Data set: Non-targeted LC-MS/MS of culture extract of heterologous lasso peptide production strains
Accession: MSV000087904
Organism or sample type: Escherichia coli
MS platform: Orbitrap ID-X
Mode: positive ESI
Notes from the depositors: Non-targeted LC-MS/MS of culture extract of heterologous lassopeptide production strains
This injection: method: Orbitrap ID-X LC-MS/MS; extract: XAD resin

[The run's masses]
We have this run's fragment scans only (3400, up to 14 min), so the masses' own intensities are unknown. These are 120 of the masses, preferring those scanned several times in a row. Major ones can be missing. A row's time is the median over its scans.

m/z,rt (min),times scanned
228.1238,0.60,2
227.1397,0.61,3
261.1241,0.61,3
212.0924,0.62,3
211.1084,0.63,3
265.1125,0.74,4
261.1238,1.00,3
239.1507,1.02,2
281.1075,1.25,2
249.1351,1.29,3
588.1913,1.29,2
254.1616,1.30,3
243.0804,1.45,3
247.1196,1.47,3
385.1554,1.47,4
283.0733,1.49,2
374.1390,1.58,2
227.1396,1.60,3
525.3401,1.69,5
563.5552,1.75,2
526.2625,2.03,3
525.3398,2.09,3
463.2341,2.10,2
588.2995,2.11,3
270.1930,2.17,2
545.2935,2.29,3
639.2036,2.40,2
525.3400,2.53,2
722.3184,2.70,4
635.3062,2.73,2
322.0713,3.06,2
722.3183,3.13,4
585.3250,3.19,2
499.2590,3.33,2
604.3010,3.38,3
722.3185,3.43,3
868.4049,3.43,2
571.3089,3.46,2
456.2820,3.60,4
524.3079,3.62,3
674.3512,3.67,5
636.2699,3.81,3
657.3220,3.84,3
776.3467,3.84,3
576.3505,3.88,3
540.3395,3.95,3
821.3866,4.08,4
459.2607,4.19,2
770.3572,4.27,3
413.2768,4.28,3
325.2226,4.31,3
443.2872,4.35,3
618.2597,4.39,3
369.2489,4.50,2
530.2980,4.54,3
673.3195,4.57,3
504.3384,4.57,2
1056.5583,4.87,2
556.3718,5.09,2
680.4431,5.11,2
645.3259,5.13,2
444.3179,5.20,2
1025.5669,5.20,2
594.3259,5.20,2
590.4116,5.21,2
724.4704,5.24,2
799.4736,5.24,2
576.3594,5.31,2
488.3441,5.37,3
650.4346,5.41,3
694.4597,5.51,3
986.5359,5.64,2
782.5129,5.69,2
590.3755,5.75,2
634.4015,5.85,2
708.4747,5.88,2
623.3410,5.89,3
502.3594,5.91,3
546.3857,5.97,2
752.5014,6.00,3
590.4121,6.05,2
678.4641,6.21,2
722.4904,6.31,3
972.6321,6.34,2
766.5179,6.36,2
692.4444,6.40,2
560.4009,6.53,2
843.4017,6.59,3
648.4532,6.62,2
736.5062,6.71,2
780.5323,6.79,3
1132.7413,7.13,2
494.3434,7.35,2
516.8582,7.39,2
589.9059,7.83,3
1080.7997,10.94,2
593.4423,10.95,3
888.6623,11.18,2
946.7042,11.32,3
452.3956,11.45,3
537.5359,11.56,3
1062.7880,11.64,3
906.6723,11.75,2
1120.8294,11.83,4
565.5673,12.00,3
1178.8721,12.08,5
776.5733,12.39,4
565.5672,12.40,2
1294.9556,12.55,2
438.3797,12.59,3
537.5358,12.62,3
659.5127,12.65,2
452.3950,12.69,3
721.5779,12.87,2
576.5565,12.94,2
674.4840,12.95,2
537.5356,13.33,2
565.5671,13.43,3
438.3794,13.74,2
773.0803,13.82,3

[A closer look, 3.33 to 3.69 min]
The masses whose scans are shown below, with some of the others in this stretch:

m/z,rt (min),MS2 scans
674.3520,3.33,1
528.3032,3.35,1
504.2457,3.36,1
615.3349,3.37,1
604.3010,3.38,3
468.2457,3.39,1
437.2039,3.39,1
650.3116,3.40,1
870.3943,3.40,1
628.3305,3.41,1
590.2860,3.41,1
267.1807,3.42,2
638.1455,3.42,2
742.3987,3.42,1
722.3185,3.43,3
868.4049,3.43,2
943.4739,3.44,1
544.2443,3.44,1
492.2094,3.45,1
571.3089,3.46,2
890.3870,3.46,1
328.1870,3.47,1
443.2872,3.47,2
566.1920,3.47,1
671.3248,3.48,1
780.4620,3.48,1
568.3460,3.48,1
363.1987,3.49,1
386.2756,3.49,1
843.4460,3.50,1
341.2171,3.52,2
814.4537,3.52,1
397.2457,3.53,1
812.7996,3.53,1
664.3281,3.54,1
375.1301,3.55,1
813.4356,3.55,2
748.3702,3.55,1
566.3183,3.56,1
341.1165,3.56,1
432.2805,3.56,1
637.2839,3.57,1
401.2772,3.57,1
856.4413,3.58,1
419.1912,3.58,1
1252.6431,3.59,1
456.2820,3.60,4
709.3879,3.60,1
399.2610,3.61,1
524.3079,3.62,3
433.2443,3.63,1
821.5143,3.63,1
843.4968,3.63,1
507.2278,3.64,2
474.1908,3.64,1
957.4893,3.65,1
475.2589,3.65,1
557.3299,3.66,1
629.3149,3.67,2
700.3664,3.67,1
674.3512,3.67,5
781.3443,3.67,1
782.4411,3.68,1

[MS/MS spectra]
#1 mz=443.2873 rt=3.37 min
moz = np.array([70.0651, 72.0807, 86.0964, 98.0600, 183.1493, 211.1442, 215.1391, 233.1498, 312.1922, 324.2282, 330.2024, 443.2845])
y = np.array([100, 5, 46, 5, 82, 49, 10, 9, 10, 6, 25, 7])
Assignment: C21H39N4O6+; most likely C21H38N4O6 as [M+H]+. No structure assigned. (p = 0.99). Class: Polypeptides.
Annotated peaks: 443.2845 = C21H39N4O6+ precursor; 330.2024 = C15H28N3O5+ (loss of C6H11NO); 324.2282 = C17H30N3O3+ (loss of C4H9NO3); 312.1922 = C15H26N3O4+ (loss of C6H13NO2); 233.1498 = C10H21N2O4+; 215.1391 = C10H19N2O3+; 211.1442 = C11H19N2O2+; 183.1493 = C10H19N2O+; 98.0600 = C5H8NO+; 86.0964 = C5H12N+; 72.0807 = C4H10N+; 70.0651 = C4H8N+
Structure candidates for C21H38N4O6 [M+H]+, most likely first: CCC(C)C(N)C(=O)N1CCCC1C(=O)NC(C(=O)NC(C(=O)O)C(C)O)C(C)CC (in silico) (0.06); CCC(C)C(N)C(=O)N1CCCC1C(=O)NC(CC(C)C)C(=O)NC(C(=O)O)C(C)O (in silico) (0.04); other (0.90)

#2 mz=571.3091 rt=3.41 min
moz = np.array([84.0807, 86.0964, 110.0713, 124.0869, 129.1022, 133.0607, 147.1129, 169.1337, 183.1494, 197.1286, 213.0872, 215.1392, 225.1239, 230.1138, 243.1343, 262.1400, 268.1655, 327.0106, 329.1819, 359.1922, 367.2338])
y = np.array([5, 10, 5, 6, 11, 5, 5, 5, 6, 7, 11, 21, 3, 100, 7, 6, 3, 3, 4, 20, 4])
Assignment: Tentative composition C25H43N6O9+. (p = 0.56).
Annotated peaks: 359.1922 = C15H27N4O6+; 262.1400 = C10H20N3O5+; 230.1138 = C9H16N3O4+; 215.1392 = C10H19N2O3+; 213.0872 = C9H13N2O4+; 197.1286 = C10H17N2O2+; 183.1494 = C10H19N2O+; 169.1337 = C9H17N2O+; 147.1129 = C6H15N2O2+; 133.0607 = C4H9N2O3+; 129.1022 = C6H13N2O+; 124.0869 = C6H10N3+; 110.0713 = C5H8N3+; 86.0964 = C5H12N+; 84.0807 = C5H10N+

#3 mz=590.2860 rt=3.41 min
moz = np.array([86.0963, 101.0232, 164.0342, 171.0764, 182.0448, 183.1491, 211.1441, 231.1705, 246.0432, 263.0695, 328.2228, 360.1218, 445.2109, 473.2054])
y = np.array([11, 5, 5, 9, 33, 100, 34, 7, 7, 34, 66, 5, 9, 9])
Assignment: Low-mass fragments fit 171.0764 C7H11N2O3+, 86.0963 C5H12N+.

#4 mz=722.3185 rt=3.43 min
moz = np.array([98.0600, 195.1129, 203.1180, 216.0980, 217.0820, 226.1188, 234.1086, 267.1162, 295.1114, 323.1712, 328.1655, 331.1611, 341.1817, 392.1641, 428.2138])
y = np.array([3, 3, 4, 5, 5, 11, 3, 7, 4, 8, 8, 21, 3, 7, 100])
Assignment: Tentative composition C32H48N7O10S+. (p = 0.67).
Annotated peaks: 428.2138 = C18H30N5O7+; 226.1188 = C10H16N3O3+; 217.0820 = C8H13N2O5+; 216.0980 = C8H14N3O4+; 203.1180 = C12H15N2O+
Structure candidates for C32H47N7O10S [M+H]+, most likely first: CS(=O)CCC(N)C(=O)NC(Cc1ccccc1)C(=O)N1CCCC1C(=O)N1CCCC1C(=O)NC(CCC(N)=O)C(=O)NC(CO)C(=O)O (in silico) (0.10); other (0.90)

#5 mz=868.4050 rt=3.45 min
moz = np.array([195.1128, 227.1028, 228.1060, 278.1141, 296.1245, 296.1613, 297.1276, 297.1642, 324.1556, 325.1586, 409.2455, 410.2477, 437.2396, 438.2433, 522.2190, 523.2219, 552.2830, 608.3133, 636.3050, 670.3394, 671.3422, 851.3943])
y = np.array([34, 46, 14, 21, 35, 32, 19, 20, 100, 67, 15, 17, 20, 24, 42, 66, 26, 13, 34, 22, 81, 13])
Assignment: Tentative composition C37H58N9O15+. This scan alone may not settle the call. (p = 0.76).
Annotated peaks: 671.3422 = C33H47N6O9+ (loss of C4H11N3O6); 636.3050 = C21H46N7O15+; 523.2219 = C15H35N6O14+; 227.1028 = C10H15N2O4+; 195.1128 = C10H15N2O2+

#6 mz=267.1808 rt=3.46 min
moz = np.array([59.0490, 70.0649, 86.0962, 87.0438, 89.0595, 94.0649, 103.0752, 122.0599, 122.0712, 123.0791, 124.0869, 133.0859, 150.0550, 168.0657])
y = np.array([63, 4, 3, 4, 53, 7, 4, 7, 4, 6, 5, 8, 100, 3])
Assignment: C12H27O6+; most likely C12H26O6 as [M+H]+. No structure assigned. (p = 0.95). Class: Organooxygen compounds.
Annotated peaks: 89.0595 = C4H9O2+ (loss of C8H18O4); 59.0490 = C3H7O+

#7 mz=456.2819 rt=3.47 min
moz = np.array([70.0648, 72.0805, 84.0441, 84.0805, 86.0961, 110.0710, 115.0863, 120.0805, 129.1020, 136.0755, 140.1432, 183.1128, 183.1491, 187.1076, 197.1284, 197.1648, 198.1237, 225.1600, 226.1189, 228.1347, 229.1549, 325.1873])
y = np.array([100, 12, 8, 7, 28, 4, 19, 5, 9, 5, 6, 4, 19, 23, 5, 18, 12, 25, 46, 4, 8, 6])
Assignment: C21H38N5O6+; most likely C21H37N5O6 as [M+H]+. No structure assigned. (p = 0.97).
Annotated peaks: 325.1873 = C15H25N4O4+ (loss of C6H13NO2); 229.1549 = C11H21N2O3+; 228.1347 = C10H18N3O3+; 226.1189 = C10H16N3O3+; 225.1600 = C12H21N2O2+; 198.1237 = C9H16N3O2+; 197.1648 = C11H21N2O+; 197.1284 = C10H17N2O2+; 187.1076 = C8H15N2O3+; 183.1491 = C10H19N2O+; 183.1128 = C9H15N2O2+; 140.1432 = C9H18N+; 136.0755 = C8H10NO+; 129.1020 = C6H13N2O+; 120.0805 = C8H10N+; 115.0863 = C5H11N2O+; 110.0710 = C5H8N3+; 86.0961 = C5H12N+; 84.0805 = C5H10N+; 84.0441 = C4H6NO+; 72.0805 = C4H10N+; 70.0648 = C4H8N+

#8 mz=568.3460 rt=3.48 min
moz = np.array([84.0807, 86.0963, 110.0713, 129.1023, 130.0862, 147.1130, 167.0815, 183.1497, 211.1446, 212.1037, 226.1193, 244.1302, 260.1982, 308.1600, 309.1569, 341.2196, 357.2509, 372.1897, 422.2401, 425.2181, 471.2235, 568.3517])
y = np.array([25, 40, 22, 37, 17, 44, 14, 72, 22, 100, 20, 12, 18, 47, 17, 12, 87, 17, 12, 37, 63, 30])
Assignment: Tentative composition C26H46N7O7+. (p = 0.55).
Annotated peaks: 568.3517 = C26H46N7O7+ precursor; 425.2181 = C23H29N4O4+; 422.2401 = C20H32N5O5+ (loss of C6H14N2O2); 372.1897 = C17H28N2O7+•; 357.2509 = C17H33N4O4+; 309.1569 = C14H21N4O4+; 308.1600 = C15H22N3O4+; 226.1193 = C10H16N3O3+; 212.1037 = C9H14N3O3+; 211.1446 = C11H19N2O2+; 183.1497 = C10H19N2O+; 167.0815 = C8H11N2O2+; 147.1130 = C6H15N2O2+; 130.0862 = C6H12NO2+; 129.1023 = C6H13N2O+; 110.0713 = C5H8N3+; 86.0963 = C5H12N+; 84.0807 = C5H10N+

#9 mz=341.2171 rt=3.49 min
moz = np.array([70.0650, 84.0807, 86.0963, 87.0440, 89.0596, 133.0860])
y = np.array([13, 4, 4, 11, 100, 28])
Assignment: Low-mass fragments fit 89.0596 C4H9O2+, 87.0440 C4H7O2+, 70.0650 C4H8N+. Possible markers: 89.0596 (polyethylene glycol unit).

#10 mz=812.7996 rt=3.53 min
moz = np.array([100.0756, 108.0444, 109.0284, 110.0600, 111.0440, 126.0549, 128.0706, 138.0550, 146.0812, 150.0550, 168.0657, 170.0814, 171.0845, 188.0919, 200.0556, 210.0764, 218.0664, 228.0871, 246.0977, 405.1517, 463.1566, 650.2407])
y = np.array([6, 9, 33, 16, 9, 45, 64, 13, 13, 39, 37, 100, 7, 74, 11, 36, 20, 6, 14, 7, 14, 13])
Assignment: Low-mass fragments fit 170.0814 C8H12NO3+, 168.0657 C8H10NO3+, 146.0812 C6H12NO3+, 138.0550 C7H8NO2+, 128.0706 C6H10NO2+, 126.0549 C6H8NO2+, 111.0440 C6H7O2+, 110.0600 C6H8NO+, 109.0284 C6H5O2+, 108.0444 C6H6NO+, 100.0756 C5H10NO+.

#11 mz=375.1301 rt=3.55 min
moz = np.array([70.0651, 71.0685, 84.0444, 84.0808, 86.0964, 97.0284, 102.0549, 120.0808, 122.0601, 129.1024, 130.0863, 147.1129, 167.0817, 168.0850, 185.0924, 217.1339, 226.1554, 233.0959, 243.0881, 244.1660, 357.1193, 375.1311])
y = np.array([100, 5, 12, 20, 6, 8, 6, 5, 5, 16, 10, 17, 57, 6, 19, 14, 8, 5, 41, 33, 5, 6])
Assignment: C17H19N4O6+; most likely C17H18N4O6 as [M+H]+. No structure assigned. (p = 0.98). Class: Pteridines and derivatives.
Annotated peaks: 375.1311 = C17H19N4O6+ precursor; 357.1193 = C17H17N4O5+ (loss of H2O); 243.0881 = C12H11N4O2+ (loss of C5H8O4); 217.1339 = C13H17N2O+ (loss of C4H2N2O5); 185.0924 = C8H13N2O3+ (loss of C9H6N2O3); 167.0817 = C8H11N2O2+; 130.0863 = C6H12NO2+; 129.1024 = C6H13N2O+; 122.0601 = C7H8NO+; 120.0808 = C8H10N+; 102.0549 = C4H8NO2+; 97.0284 = C5H5O2+; 86.0964 = C5H12N+; 84.0808 = C5H10N+; 84.0444 = C4H6NO+; 70.0651 = C4H8N+

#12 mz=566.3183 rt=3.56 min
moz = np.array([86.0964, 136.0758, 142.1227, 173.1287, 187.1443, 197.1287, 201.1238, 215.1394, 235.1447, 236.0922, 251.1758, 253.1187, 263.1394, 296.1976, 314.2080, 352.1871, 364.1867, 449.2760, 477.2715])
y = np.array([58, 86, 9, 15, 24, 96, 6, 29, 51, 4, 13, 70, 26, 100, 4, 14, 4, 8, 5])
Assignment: C27H44N5O8+; most likely C27H43N5O8 as [M+H]+. No structure assigned. (p = 1.00). Class: Polypeptides.
Annotated peaks: 477.2715 = C24H37N4O6+ (loss of C3H7NO2); 449.2760 = C23H37N4O5+ (loss of C4H7NO3); 352.1871 = C17H26N3O5+; 296.1976 = C15H26N3O3+; 263.1394 = C14H19N2O3+; 253.1187 = C12H17N2O4+; 251.1758 = C14H23N2O2+; 235.1447 = C13H19N2O2+; 215.1394 = C10H19N2O3+; 201.1238 = C9H17N2O3+; 197.1287 = C10H17N2O2+; 187.1443 = C9H19N2O2+; 173.1287 = C8H17N2O2+; 142.1227 = C8H16NO+; 136.0758 = C8H10NO+; 86.0964 = C5H12N+

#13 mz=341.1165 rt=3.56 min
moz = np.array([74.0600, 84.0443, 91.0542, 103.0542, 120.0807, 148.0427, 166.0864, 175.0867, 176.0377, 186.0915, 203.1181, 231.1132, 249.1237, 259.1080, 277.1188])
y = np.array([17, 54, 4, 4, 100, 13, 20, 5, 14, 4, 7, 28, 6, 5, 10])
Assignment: C15H21N2O5S+; most likely C15H20N2O5S as [M+H]+. No structure assigned. (p = 0.99). Class: Carboxylic acids and derivatives.
Annotated peaks: 277.1188 = C14H17N2O4+ (loss of CH4OS); 259.1080 = C14H15N2O3+; 249.1237 = C13H17N2O3+ (loss of C2H4O2S); 231.1132 = C13H15N2O2+ (loss of C2H6O3S); 203.1181 = C12H15N2O+ (loss of C3H6O4S); 176.0377 = C6H10NO3S+ (loss of C9H11NO2); 175.0867 = C10H11N2O+ (loss of C5H10O4S); 166.0864 = C9H12NO2+ (loss of C6H9NO3S); 148.0427 = C5H10NO2S+ (loss of C10H11NO3); 120.0807 = C8H10N+; 84.0443 = C4H6NO+; 74.0600 = C3H8NO+
Structure candidates for C15H20N2O5S [M+H]+, most likely first: CS(=O)CCC(NC=O)C(=O)NC(Cc1ccccc1)C(=O)O (in silico) (0.21); other (0.79)

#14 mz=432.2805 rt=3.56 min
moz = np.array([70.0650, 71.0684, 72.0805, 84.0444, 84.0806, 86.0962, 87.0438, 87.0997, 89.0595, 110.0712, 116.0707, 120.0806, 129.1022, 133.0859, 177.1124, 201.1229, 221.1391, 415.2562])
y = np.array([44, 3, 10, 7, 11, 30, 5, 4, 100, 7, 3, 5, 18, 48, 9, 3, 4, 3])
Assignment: Ion formula C18H42NO10+; adduct and structure open. (p = 1.00). Class: Organooxygen compounds.
Annotated peaks: 177.1124 = C8H17O4+; 89.0595 = C4H9O2+; 87.0438 = C4H7O2+

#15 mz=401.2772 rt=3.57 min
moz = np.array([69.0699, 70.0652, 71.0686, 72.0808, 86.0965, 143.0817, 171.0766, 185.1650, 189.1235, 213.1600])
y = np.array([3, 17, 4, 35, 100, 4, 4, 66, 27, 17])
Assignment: C19H37N4O5+; most likely C19H36N4O5 as [M+H]+. No structure assigned. (p = 0.99). Class: Polypeptides.
Annotated peaks: 213.1600 = C11H21N2O2+ (loss of C8H16N2O3); 189.1235 = C8H17N2O3+; 185.1650 = C10H21N2O+; 171.0766 = C7H11N2O3+; 86.0965 = C5H12N+; 72.0808 = C4H10N+; 70.0652 = C4H8N+

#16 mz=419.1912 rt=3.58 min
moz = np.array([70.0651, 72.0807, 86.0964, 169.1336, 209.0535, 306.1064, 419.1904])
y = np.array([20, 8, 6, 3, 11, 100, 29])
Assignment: C18H28N4NaO6+; most likely C18H28N4O6 as [M+Na]+. No structure assigned. (p = 0.98). Class: Polypeptides.
Annotated peaks: 419.1904 = C18H28N4NaO6+ precursor; 306.1064 = C12H17N3NaO5+ (loss of C6H11NO); 209.0535 = C7H10N2NaO4+; 86.0964 = C5H12N+; 72.0807 = C4H10N+; 70.0651 = C4H8N+
Structure candidates for C18H28N4O6 [M+Na]+, most likely first: CCC(C)C(NC(=O)C1CCCN1C(=O)CNC(=O)C1CCC(=O)N1)C(=O)O (in silico) (0.10); CC(C)CC(NC(=O)C1CCCN1C(=O)CNC(=O)C1CCC(=O)N1)C(=O)O (in silico) (0.04); other (0.86)

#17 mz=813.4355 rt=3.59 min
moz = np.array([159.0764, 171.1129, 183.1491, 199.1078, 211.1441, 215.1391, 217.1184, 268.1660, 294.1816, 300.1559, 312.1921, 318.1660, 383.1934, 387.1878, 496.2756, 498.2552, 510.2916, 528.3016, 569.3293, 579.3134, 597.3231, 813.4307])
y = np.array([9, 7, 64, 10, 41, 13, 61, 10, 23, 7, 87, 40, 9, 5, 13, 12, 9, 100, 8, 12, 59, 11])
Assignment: C36H61N8O13+; most likely C36H60N8O13 as [M+H]+. No structure assigned. (p = 0.95).
Annotated peaks: 813.4307 = C36H61N8O13+ precursor; 318.1660 = C13H24N3O6+; 294.1816 = C15H24N3O3+; 268.1660 = C13H22N3O3+; 217.1184 = C9H17N2O4+; 215.1391 = C10H19N2O3+; 211.1441 = C11H19N2O2+; 199.1078 = C9H15N2O3+; 183.1491 = C10H19N2O+; 171.1129 = C8H15N2O2+; 159.0764 = C6H11N2O3+

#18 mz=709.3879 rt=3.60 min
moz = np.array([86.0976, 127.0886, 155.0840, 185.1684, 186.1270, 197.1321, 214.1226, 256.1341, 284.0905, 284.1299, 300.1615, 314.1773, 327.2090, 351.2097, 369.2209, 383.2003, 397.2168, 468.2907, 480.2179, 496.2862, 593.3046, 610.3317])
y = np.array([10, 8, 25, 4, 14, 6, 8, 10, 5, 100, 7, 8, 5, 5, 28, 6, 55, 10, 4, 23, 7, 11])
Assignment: C32H53N8O10+; most likely C32H52N8O10 as [M+H]+. No structure assigned. (p = 0.84). Class: Carboxylic acids and derivatives. This scan alone may not settle the call.
Annotated peaks: 468.2907 = C20H42N3O9+; 327.2090 = C9H27N8O5+; 314.1773 = C8H24N7O6+; 300.1615 = C7H22N7O6+; 284.1299 = C20H16N2+•; 256.1341 = C16H18NO2+; 214.1226 = C14H16NO+; 197.1321 = C15H17+; 186.1270 = C13H16N+

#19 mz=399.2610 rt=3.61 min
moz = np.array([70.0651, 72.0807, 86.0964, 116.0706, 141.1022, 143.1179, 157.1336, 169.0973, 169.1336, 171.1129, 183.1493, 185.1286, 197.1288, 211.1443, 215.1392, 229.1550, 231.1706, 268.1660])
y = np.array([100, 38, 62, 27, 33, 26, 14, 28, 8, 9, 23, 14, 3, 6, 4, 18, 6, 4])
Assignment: [M+H]+ of C19H34N4O5; a weak lead is CCC(C)C(NC(=O)C1CCCN1C(=O)C(NC(=O)C(C)N)C(C)C)C(=O)O or something close to it. (p = 0.51). Class: Polypeptides.
Annotated peaks: 268.1660 = C13H22N3O3+ (loss of C6H13NO2); 231.1706 = C11H23N2O3+ (loss of C8H12N2O2); 229.1550 = C11H21N2O3+ (loss of C8H14N2O2); 211.1443 = C11H19N2O2+ (loss of C8H16N2O3); 185.1286 = C9H17N2O2+; 183.1493 = C10H19N2O+; 171.1129 = C8H15N2O2+; 169.1336 = C9H17N2O+; 169.0973 = C8H13N2O2+; 157.1336 = C8H17N2O+; 143.1179 = C7H15N2O+; 141.1022 = C7H13N2O+; 116.0706 = C5H10NO2+; 86.0964 = C5H12N+; 72.0807 = C4H10N+; 70.0651 = C4H8N+
Structure candidates for C19H34N4O5 [M+H]+, most likely first: CCC(C)C(NC(=O)C1CCCN1C(=O)C(NC(=O)C(C)N)C(C)C)C(=O)O (0.13); CC(C)CC(NC(=O)C(C)NC(=O)C(N)C(C)C)C(=O)N1CCCC1C(=O)O (in silico) (0.03); other (0.84)

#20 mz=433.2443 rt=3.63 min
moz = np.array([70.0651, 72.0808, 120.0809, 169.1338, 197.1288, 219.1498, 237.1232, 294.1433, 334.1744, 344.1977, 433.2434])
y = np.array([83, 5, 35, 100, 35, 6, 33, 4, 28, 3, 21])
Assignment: C20H34N4NaO5+; most likely C20H34N4O5 as [M+Na]+. No structure assigned. This scan alone may not settle the call. (p = 0.80).
Annotated peaks: 433.2434 = C20H34N4NaO5+ precursor; 334.1744 = C15H25N3NaO4+ (loss of C5H9NO); 237.1232 = C12H17N2O3+ (loss of C8H17N2NaO2); 219.1498 = C13H19N2O+; 197.1288 = C10H17N2O2+; 169.1338 = C9H17N2O+; 120.0809 = C8H10N+; 72.0808 = C4H10N+; 70.0651 = C4H8N+

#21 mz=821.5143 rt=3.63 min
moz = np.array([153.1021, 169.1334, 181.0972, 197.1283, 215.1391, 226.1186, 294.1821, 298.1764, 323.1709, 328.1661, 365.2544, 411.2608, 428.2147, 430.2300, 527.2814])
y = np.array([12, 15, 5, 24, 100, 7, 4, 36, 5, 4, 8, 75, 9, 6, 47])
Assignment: Elutes with scan 20, and the two masses fit one molecule, C20H34N4O5, as [M+Na]+ there and [2M+H]+ here. That would make the ion C40H69N8O10+.
Annotated peaks: 527.2814 = C23H39N6O8+; 430.2300 = C18H32N5O7+; 428.2147 = C18H30N5O7+; 226.1186 = C10H16N3O3+; 215.1391 = C10H19N2O3+; 197.1283 = C10H17N2O2+; 181.0972 = C9H13N2O2+; 169.1334 = C9H17N2O+; 153.1021 = C8H13N2O+

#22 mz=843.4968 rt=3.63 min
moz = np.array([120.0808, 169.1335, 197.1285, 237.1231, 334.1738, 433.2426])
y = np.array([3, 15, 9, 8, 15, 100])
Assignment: Elutes with scan 20, and together they fit one molecule, C20H34N4O5, as [M+Na]+ there and [2M+Na]+ here. That would make the ion C40H68N8NaO10+.
Annotated peaks: 237.1231 = C12H17N2O3+; 197.1285 = C10H17N2O2+; 169.1335 = C9H17N2O+

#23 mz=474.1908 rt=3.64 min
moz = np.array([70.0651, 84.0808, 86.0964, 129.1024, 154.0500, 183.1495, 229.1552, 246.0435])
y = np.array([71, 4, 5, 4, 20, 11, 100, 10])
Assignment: Tentative composition C20H32N3O8S+. (p = 0.85).
Annotated peaks: 246.0435 = C9H12NO5S+; 229.1552 = C11H21N2O3+; 183.1495 = C10H19N2O+; 154.0500 = C7H8NO3+; 86.0964 = C5H12N+; 84.0808 = C5H10N+; 70.0651 = C4H8N+

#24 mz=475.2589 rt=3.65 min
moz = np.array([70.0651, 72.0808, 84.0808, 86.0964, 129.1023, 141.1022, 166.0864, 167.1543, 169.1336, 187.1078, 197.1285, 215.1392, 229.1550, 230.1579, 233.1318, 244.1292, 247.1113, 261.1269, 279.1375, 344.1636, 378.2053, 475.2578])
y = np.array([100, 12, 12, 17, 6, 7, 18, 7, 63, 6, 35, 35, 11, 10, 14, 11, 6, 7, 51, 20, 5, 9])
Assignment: Low-mass fragments fit 169.1336 C9H17N2O+, 167.1543 C10H19N2+, 141.1022 C7H13N2O+, 129.1023 C6H13N2O+, 86.0964 C5H12N+, 84.0808 C5H10N+, 72.0808 C4H10N+, 70.0651 C4H8N+. Possible markers: 86.0964 (leucine or isoleucine immonium), 70.0651 (proline immonium). Tentative formulas, best first: C21H39N4O6S+ 0.17.

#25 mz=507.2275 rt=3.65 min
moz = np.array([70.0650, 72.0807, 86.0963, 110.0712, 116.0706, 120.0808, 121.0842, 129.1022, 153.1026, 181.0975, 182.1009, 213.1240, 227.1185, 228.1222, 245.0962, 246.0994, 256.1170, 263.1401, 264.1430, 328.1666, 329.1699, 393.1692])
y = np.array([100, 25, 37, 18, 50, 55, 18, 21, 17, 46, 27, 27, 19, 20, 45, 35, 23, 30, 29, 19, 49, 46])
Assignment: C24H35N4O6S+; most likely C24H34N4O6S as [M+H]+. No structure assigned. (p = 0.91). Class: Polypeptides. This scan alone may not settle the call.
Annotated peaks: 393.1692 = C22H23N3O4+•; 329.1699 = C15H25N2O6+ (loss of C9H10N2S); 328.1666 = C18H22N3O3+ (loss of C6H13NO3S); 263.1401 = C14H19N2O3+; 246.0994 = C13H14N2O3+•; 227.1185 = C14H15N2O+; 213.1240 = C10H17N2O3+; 181.0975 = C9H13N2O2+; 153.1026 = C8H13N2O+; 129.1022 = C6H13N2O+; 120.0808 = C8H10N+; 116.0706 = C5H10NO2+; 110.0712 = C5H8N3+; 86.0963 = C5H12N+; 72.0807 = C4H10N+; 70.0650 = C4H8N+
Structure candidates for C24H34N4O6S [M+H]+, most likely first: CS(=O)CCC(N)C(=O)N1CCCC1C(=O)NC(Cc1ccccc1)C(=O)N1CCCC1C(=O)O (in silico) (0.10); other (0.90)

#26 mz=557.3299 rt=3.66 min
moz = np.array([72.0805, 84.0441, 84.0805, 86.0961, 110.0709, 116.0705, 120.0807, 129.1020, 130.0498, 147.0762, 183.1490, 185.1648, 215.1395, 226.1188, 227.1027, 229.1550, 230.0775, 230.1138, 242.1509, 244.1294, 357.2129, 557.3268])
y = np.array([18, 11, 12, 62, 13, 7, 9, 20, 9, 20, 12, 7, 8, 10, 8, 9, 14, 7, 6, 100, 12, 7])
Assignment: C25H45N6O8+; most likely C25H44N6O8 as [M+H]+. No structure assigned. This scan alone may not settle the call. (p = 0.89).
Annotated peaks: 557.3268 = C25H45N6O8+ precursor; 357.2129 = C16H29N4O5+; 244.1294 = C10H18N3O4+; 242.1509 = C11H20N3O3+; 230.1138 = C9H16N3O4+; 230.0775 = C8H12N3O5+; 229.1550 = C11H21N2O3+; 227.1027 = C10H15N2O4+; 226.1188 = C10H16N3O3+; 215.1395 = C10H19N2O3+; 185.1648 = C10H21N2O+; 183.1490 = C10H19N2O+; 147.0762 = C5H11N2O3+; 130.0498 = C5H8NO3+; 129.1020 = C6H13N2O+; 120.0807 = C8H10N+; 116.0705 = C5H10NO2+; 110.0709 = C5H8N3+; 86.0961 = C5H12N+; 84.0805 = C5H10N+; 84.0441 = C4H6NO+; 72.0805 = C4H10N+

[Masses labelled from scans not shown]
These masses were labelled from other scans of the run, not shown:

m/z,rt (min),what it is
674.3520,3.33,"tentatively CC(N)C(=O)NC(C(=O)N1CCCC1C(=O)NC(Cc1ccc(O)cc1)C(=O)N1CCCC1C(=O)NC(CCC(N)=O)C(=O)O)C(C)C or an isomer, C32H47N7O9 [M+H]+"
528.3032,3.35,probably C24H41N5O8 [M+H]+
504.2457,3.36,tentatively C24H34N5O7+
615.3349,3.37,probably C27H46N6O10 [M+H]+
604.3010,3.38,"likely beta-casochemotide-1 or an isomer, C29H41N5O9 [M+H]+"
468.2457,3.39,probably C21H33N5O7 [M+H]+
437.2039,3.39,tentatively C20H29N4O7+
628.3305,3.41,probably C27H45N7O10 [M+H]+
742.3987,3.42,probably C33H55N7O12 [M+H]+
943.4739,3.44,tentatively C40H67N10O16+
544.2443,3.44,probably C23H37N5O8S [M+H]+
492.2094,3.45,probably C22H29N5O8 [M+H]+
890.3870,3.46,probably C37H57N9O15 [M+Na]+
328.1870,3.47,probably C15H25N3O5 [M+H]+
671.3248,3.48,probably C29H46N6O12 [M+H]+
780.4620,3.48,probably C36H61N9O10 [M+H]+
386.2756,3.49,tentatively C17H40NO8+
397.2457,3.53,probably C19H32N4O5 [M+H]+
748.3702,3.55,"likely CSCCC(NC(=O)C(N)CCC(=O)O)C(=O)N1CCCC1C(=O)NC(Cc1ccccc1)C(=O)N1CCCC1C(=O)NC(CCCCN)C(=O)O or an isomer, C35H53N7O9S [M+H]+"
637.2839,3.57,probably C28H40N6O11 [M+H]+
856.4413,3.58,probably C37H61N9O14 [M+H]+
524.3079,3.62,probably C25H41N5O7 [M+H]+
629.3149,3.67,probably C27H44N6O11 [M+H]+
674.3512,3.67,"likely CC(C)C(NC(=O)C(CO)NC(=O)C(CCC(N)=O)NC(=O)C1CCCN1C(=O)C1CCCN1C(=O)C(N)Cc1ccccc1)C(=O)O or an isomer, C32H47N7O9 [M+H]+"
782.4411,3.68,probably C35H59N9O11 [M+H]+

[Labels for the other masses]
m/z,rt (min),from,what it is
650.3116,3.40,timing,probably [M+Na]+ of the molecule that gives 628.3305 (C27H45N7O10)
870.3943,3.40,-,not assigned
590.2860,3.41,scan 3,not assigned
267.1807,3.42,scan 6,probably C12H26O6 [M+H]+
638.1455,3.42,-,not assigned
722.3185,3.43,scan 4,tentatively C32H48N7O10S+
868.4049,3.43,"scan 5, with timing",probably [M+H]+ of the molecule that gives 890.3870 (C37H57N9O15)
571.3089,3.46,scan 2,tentatively C25H43N6O9+
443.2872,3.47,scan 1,probably C21H38N4O6 [M+H]+
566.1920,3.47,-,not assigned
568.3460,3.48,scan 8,tentatively C26H46N7O7+
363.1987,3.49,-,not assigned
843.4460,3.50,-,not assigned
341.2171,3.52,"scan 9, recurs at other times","not assigned (perhaps background, or a peak's tail)"
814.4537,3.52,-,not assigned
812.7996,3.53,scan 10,not assigned
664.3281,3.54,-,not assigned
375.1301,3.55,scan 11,probably C17H18N4O6 [M+H]+
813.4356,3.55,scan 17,probably C36H60N8O13 [M+H]+
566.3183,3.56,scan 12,probably C27H43N5O8 [M+H]+
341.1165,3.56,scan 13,probably C15H20N2O5S [M+H]+
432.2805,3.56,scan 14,C18H42NO10+
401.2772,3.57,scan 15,probably C19H36N4O5 [M+H]+
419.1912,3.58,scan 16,probably C18H28N4O6 [M+Na]+
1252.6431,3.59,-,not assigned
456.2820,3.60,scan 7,probably C21H37N5O6 [M+H]+
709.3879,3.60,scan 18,probably C32H52N8O10 [M+H]+
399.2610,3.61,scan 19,"tentatively CCC(C)C(NC(=O)C1CCCN1C(=O)C(NC(=O)C(C)N)C(C)C)C(=O)O or an isomer, C19H34N4O5 [M+H]+"
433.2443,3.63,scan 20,probably C20H34N4O5 [M+Na]+
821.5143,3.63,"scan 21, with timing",probably [2M+H]+ of the molecule that gives 433.2443 (C20H34N4O5)
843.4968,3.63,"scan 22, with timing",probably [2M+Na]+ of the molecule that gives 433.2443 (C20H34N4O5)
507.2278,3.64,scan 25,probably C24H34N4O6S [M+H]+
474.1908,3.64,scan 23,tentatively C20H32N3O8S+
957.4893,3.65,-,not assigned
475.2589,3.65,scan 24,not assigned
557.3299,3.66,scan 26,probably C25H44N6O8 [M+H]+
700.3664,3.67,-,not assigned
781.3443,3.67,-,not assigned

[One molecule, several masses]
- At 3.41 min, 2 masses probably come from one molecule, C27H45N7O10: 628.3305 [M+H]+ and 650.3116 [M+Na]+.
- At 3.46 min, 2 masses probably come from one molecule, C37H57N9O15: 890.3870 [M+Na]+ and 868.4049 [M+H]+.
- At 3.63 min, 3 masses probably come from one molecule, C20H34N4O5: 433.2443 [M+Na]+, 821.5143 [2M+H]+ and 843.4968 [2M+Na]+.